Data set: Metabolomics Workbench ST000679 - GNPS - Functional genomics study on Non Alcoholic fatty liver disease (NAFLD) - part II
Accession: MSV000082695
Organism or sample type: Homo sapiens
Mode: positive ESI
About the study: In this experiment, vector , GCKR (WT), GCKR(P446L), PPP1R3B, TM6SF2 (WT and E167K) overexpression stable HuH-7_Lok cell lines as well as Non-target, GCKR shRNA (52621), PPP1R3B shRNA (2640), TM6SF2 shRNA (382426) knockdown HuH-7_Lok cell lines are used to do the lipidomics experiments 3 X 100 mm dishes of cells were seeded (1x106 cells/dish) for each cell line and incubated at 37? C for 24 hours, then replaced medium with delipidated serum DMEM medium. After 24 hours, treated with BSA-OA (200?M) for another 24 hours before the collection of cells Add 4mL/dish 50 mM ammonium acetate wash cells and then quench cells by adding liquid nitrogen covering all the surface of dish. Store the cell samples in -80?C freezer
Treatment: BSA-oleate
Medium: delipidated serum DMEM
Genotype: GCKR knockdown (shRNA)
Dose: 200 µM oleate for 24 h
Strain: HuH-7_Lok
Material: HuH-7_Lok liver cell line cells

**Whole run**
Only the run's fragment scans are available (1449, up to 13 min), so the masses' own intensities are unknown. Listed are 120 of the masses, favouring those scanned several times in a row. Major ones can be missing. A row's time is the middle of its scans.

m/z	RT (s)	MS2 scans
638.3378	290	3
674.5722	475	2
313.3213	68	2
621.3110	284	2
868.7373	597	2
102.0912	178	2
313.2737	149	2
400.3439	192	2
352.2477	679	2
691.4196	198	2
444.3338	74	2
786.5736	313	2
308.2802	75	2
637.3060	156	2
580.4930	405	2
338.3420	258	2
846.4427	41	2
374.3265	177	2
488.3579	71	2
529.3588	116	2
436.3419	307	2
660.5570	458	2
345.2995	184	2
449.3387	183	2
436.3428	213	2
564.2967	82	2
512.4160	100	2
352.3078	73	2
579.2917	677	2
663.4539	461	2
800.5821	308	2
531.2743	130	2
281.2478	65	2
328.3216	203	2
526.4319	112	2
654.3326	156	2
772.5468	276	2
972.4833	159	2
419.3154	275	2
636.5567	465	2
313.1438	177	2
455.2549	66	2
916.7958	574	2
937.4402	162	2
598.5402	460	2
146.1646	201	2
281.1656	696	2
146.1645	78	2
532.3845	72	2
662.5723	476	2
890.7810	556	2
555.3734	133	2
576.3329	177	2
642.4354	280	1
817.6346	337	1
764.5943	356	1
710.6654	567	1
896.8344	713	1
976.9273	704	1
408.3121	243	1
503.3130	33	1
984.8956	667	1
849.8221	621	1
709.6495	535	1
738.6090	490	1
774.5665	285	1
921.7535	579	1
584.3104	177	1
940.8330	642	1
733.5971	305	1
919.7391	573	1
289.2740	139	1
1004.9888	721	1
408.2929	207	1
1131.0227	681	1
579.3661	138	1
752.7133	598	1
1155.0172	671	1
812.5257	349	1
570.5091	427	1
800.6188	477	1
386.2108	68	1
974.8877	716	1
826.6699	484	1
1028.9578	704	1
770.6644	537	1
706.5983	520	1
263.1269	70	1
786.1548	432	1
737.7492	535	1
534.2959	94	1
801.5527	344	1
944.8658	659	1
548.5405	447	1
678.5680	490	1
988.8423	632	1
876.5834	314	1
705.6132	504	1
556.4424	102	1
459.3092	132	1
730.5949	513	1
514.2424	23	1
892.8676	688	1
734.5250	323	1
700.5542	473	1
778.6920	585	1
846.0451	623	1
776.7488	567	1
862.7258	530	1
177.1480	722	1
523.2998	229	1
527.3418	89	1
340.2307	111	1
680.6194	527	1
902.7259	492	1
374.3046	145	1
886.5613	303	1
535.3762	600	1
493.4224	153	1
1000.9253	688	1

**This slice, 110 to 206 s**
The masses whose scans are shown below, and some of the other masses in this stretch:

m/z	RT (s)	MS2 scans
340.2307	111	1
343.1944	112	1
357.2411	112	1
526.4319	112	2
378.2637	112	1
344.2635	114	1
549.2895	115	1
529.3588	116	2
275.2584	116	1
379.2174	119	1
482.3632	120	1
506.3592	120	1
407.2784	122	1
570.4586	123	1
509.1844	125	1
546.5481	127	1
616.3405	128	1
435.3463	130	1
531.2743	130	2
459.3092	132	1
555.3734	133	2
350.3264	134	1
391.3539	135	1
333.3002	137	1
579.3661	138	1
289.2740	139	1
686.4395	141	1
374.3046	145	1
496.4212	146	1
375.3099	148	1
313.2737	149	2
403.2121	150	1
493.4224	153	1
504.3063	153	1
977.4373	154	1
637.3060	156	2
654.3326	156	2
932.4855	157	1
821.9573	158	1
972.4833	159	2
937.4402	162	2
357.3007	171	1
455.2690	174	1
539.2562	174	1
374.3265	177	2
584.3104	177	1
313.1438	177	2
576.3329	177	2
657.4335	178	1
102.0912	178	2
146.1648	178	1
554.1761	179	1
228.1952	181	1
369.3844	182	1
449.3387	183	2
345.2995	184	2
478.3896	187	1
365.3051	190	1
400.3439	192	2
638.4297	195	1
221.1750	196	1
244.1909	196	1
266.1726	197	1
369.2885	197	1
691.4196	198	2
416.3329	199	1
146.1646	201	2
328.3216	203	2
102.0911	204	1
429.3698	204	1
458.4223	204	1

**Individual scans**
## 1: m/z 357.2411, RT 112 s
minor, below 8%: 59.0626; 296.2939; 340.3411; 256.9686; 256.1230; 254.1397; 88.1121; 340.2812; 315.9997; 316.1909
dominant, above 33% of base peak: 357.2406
Best ion formula, uncertain: C18H38KO4+. Another ion of the same compound would help confirm this.

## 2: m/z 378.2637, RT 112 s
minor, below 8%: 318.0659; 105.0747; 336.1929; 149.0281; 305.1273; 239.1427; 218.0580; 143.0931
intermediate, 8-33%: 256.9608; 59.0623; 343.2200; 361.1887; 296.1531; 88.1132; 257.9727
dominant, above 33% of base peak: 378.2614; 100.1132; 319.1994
Best ion formula, uncertain: C22H36NO4+.

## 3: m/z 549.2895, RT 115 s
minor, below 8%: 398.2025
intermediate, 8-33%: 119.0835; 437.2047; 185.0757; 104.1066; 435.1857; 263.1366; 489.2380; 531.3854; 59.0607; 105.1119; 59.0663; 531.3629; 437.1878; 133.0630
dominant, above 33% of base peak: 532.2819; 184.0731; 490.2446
By mass alone: 104.1066 C5H14NO+, 59.0607 C2H7N2+. Commonly read as 104.1066 (choline), though other structures fit. No confident formula. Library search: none.

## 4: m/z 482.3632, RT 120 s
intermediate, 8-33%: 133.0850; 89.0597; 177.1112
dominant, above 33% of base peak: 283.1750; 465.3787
Best ion formula, uncertain: C24H53NO6P+.

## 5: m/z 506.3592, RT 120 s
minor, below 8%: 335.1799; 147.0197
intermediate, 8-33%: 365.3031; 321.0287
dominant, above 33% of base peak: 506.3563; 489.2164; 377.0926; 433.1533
Best ion formula, uncertain: C26H53NO6P+. Much of the strong signal is not assigned to this ion.

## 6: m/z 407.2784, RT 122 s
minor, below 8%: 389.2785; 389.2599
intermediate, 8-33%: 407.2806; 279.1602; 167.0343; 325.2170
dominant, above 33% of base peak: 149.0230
Likely formula C24H38O5 ([M+H]+, ion C24H39O5+). Confidence 0.98.
Peaks: 407.2806 C24H39O5+ (precursor); 325.2170 C22H29O2+; 279.1602 C16H23O4+ (C8H16O lost); 167.0343 C8H7O4+; 149.0230 C8H5O3+

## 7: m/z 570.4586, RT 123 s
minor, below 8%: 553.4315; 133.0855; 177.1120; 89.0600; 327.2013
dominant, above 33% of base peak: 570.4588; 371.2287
Likely formula C29H60O9 ([M+NH4]+, ion C29H64NO9+). Confidence 0.96.
Peaks: 570.4588 C29H64NO9+ (precursor); 553.4315 C29H61O9+ (NH3 lost); 371.2287 C16H35O9+ (C13H29N lost); 327.2013 C14H31O8+; 177.1120 C8H17O4+; 133.0855 C6H13O3+; 89.0600 C4H9O2+
Structure candidates for C29H60O9 [M+NH4]+, most likely first: CCCCCCCCCCCC(C)OCCOCCOCCOCCOCCOCCOCCOCCO: 23%; CCCCCCCCCCCCCOCCOCCOCCOCCOCCOCCOCCOCCO: 6%; CCCCCCC(CCCCCC)OCCOCCOCCOCCOCCOCCOCCOCCO (in silico): 3%; none of these: 68%

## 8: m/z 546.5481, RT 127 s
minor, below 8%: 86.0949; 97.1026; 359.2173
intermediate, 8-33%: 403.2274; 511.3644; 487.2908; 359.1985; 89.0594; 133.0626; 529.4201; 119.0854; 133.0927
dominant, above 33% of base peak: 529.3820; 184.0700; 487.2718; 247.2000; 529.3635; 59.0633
By mass alone: 119.0854 C9H11+, 89.0594 C4H9O2+. Commonly read as 89.0594 (polyethylene glycol unit), though other structures fit. No confident formula. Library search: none.

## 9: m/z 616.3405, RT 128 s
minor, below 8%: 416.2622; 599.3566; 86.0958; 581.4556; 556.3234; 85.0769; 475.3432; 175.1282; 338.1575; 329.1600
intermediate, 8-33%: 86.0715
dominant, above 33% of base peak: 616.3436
By mass alone: 86.0958 C5H12N+, 85.0769 C4H9N2+. Commonly read as 86.0958 (leucine or isoleucine immonium), though other structures fit. No confident formula. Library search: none.

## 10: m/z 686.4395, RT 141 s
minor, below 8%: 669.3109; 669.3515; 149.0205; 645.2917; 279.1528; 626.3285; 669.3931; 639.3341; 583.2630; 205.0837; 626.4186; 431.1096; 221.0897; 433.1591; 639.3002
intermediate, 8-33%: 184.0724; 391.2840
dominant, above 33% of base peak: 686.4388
Probably PS 30:2, C36H66NO10P, as [M+H-H2O]+.

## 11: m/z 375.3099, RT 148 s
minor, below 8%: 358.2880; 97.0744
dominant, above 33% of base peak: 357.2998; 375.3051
Losses from the precursor: H2O to 357.2998. Candidate ion formulas, none certain: C21H43O5+, score 0.88; C22H39N4O+, score 0.09. If right, neutral C21H42O5, [M+H]+. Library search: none.

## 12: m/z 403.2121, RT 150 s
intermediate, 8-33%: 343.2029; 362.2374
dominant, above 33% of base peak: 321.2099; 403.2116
Candidate ion formulas, none certain: C24H27N4O2+, score 0.10. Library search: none.

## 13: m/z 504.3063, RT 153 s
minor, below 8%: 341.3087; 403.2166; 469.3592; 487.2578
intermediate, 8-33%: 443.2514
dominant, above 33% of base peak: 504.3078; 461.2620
LPE 18:0, C23H48NO7P, [M+Na]+ (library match).
Peaks: 504.3078 C23H48NNaO7P+ (precursor); 461.2620 C21H43NaO7P+ (C2H5N lost); 443.2514 C21H41NaO6P+ (C2H7NO lost)

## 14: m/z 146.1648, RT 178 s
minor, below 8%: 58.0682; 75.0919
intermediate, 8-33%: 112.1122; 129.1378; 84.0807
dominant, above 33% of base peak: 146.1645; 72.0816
spermidine, C7H19N3, [M+H]+, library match (level 2). SMILES NCCCCNCCCN.
Peaks: 146.1645 C7H20N3+ (precursor); 129.1378 C7H17N2+ (NH3 lost); 75.0919 C3H11N2+ (C4H9N lost); 72.0816 C4H10N+ from *CCCCN

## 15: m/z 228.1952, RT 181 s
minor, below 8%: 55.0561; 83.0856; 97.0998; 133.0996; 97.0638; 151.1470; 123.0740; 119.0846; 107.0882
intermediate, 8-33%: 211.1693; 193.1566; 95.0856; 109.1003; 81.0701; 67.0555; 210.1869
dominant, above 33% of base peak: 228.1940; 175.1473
Composition C13H26NO2+; not identified further. Confidence 1.00.
Peaks: 228.1940 C13H26NO2+ (precursor); 211.1693 C13H23O2+ (NH3 lost); 175.1473 C13H19+ (2 H2O + NH3 lost); 151.1470 C11H19+ (C2H7NO2 lost); 119.0846 C9H11+; 109.1003 C8H13+ (C5H13NO2 lost); 97.0638 C6H9O+ (C7H17NO lost); 95.0856 C7H11+ (C6H15NO2 lost); 83.0856 C6H11+ (C7H15NO2 lost); 81.0701 C6H9+ (C7H17NO2 lost)

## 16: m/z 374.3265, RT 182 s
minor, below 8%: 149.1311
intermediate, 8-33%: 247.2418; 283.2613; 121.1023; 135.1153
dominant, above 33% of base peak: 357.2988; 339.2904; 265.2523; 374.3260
Lipid MG 18:1 (C21H40O4, [M+NH4]+); chains and positions are not fixed. Confidence 0.91.
Peaks: 374.3260 C21H44NO4+ (precursor); 357.2988 C21H41O4+ (NH3 lost); 339.2904 C21H39O3+ (H2O + NH3 lost); 283.2613 C18H35O2+ (C3H9NO2 lost); 265.2523 C18H33O+; 247.2418 C18H31+

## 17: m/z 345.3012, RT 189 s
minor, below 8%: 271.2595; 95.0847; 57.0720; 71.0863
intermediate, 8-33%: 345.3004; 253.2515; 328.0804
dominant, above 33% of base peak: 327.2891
Composition C20H41O4+; not identified further. Confidence 1.00.
Peaks: 345.3004 C20H41O4+ (precursor); 327.2891 C20H39O3+ (H2O lost); 253.2515 C17H33O+ (C3H8O3 lost); 95.0847 C7H11+; 71.0863 C5H11+

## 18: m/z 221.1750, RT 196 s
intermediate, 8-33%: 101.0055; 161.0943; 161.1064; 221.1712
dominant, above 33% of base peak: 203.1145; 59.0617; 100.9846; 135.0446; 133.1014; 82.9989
By mass alone: 161.1064 C10H13N2+. No confident formula. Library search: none.

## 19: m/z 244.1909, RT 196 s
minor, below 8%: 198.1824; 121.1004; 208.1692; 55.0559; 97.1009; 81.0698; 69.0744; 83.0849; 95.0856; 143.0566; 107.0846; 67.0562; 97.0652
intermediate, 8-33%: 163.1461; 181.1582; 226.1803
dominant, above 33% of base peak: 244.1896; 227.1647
Composition C13H26NO3+; not identified further. Confidence 1.00.
Peaks: 244.1896 C13H26NO3+ (precursor); 227.1647 C13H23O3+ (NH3 lost); 226.1803 C13H24NO2+ (H2O lost); 208.1692 C13H22NO+ (2 H2O lost); 181.1582 C12H21O+ (CH5NO2 lost); 121.1004 C9H13+; 107.0846 C8H11+; 97.1009 C7H13+ (C6H13NO3 lost); 97.0652 C6H9O+ (C7H17NO2 lost); 95.0856 C7H11+ (C6H15NO3 lost); 83.0849 C6H11+ (C7H15NO3 lost); 81.0698 C6H9+ (C7H17NO3 lost)
Structure candidates for C13H25NO3 [M+H]+, most likely first: 13-amino-13-oxotridecanoic acid, NC(=O)CCCCCCCCCCCC(=O)O (in silico): 11%; none of these: 89%

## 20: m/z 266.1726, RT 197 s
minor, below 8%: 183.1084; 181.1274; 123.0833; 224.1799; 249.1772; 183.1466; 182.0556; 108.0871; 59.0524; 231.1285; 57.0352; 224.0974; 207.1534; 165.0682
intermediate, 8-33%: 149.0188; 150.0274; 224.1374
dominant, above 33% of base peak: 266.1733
Composition C13H25NNaO3+; not identified further. Another ion of the same compound would help confirm this.

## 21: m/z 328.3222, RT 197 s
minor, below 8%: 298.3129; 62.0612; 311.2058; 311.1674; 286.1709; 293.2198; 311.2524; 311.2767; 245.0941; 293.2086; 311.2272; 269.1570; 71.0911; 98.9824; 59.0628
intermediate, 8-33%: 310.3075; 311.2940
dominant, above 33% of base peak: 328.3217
Best ion formula, uncertain: C20H42NO2+. A better scan would help confirm this.

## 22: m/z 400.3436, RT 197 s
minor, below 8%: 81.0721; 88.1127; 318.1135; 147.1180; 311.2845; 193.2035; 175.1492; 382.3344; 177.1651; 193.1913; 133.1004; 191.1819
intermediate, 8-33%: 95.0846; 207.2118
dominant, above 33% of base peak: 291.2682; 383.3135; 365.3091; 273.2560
By mass alone: 133.1004 C10H13+, 88.1127 C5H14N+. No confident formula. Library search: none.

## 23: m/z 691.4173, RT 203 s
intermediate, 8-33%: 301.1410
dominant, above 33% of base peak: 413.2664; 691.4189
Best ion formula, uncertain: C40H60NaO8+. A better scan would help confirm this. Confidence 0.88.

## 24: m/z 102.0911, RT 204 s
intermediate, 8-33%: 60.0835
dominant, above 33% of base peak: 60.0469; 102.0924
Best ion formula, uncertain: C5H12NO+.

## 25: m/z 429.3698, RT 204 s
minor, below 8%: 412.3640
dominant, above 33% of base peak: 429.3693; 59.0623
Best ion formula, uncertain: C24H49N2O4+. Another ion of the same compound would help confirm this.

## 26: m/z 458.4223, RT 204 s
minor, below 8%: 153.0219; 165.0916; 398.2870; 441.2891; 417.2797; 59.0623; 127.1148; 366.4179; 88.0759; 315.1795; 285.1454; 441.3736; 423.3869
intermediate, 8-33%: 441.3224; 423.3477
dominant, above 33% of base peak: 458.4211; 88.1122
By mass alone: 165.0916 C10H13O2+, 88.1122 C5H14N+, 88.0759 C4H10NO+. Candidate ion formulas, none certain: C27H56NO4+, score 0.29. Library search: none.

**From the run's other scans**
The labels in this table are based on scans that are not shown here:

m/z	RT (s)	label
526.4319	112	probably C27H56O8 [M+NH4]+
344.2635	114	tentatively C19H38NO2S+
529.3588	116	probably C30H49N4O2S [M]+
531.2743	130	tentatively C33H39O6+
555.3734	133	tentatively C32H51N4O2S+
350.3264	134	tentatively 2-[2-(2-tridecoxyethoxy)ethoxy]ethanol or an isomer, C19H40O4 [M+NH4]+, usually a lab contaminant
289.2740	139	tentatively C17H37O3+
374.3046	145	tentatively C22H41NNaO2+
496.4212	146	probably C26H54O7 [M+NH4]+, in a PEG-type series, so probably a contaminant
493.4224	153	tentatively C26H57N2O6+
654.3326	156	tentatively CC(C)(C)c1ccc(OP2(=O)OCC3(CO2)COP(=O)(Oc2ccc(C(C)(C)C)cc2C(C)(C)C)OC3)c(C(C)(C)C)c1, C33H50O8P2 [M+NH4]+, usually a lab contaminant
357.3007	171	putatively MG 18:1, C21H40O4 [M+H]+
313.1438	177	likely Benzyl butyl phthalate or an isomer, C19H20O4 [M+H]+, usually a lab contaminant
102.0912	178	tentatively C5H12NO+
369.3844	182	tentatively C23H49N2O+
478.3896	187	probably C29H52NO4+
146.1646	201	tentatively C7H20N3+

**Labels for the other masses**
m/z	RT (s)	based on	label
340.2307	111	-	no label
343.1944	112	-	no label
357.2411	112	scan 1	tentatively C18H38KO4+
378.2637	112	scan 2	tentatively C22H36NO4+
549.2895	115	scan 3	no label
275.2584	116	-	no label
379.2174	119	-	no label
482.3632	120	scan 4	tentatively C24H53NO6P+
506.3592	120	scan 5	tentatively C26H53NO6P+ (the spectrum may be mixed)
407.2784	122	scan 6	probably C24H38O5 [M+H]+
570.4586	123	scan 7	probably C29H60O9 [M+NH4]+
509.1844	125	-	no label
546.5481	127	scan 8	no label
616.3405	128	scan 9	no label
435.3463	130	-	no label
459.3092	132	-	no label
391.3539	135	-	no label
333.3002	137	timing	probably [M+H]+ of the molecule that gives 350.3264 (tentatively 2-[2-(2-tridecoxyethoxy)ethoxy]ethanol or an isomer), usually a lab contaminant
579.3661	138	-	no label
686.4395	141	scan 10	likely PS 30:2, C36H66NO10P [M+H-H2O]+
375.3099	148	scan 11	no label
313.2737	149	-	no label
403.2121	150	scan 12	no label
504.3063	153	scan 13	putatively LPE 18:0, C23H48NO7P [M+Na]+
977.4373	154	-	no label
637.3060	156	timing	probably [M+H]+ of the molecule that gives 654.3326 (C33H50O8P2), usually a lab contaminant
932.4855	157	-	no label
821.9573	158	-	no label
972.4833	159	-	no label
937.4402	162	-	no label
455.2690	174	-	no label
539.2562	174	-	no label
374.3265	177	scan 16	MG 18:1, C21H40O4 [M+NH4]+
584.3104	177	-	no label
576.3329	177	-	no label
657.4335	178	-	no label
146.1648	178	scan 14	putatively spermidine, C7H19N3 [M+H]+
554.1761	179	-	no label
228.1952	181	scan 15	C13H26NO2+
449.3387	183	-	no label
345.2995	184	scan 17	C20H41O4+
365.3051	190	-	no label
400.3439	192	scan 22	no label
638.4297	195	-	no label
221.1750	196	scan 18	no label
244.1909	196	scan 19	C13H26NO3+
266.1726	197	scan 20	probably C13H25NNaO3+
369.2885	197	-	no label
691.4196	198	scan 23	tentatively C40H60NaO8+
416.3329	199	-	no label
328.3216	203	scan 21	tentatively C20H42NO2+
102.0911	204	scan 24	tentatively C5H12NO+
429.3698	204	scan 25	tentatively C24H49N2O4+
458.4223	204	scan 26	no label

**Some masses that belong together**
- At 134 s, 2 masses probably come from one molecule, tentatively 2-[2-(2-tridecoxyethoxy)ethoxy]ethanol or an isomer (C19H40O4), usually a lab contaminant: 350.3264 [M+NH4]+ and 333.3002 [M+H]+.
- At 156 s, 2 masses probably come from one molecule, tentatively CC(C)(C)c1ccc(OP2(=O)OCC3(CO2)COP(=O)(Oc2ccc(C(C)(C)C)cc2C(C)(C)C)OC3)c(C(C)(C)C)c1 (C33H50O8P2), usually a lab contaminant: 654.3326 [M+NH4]+ and 637.3060 [M+H]+.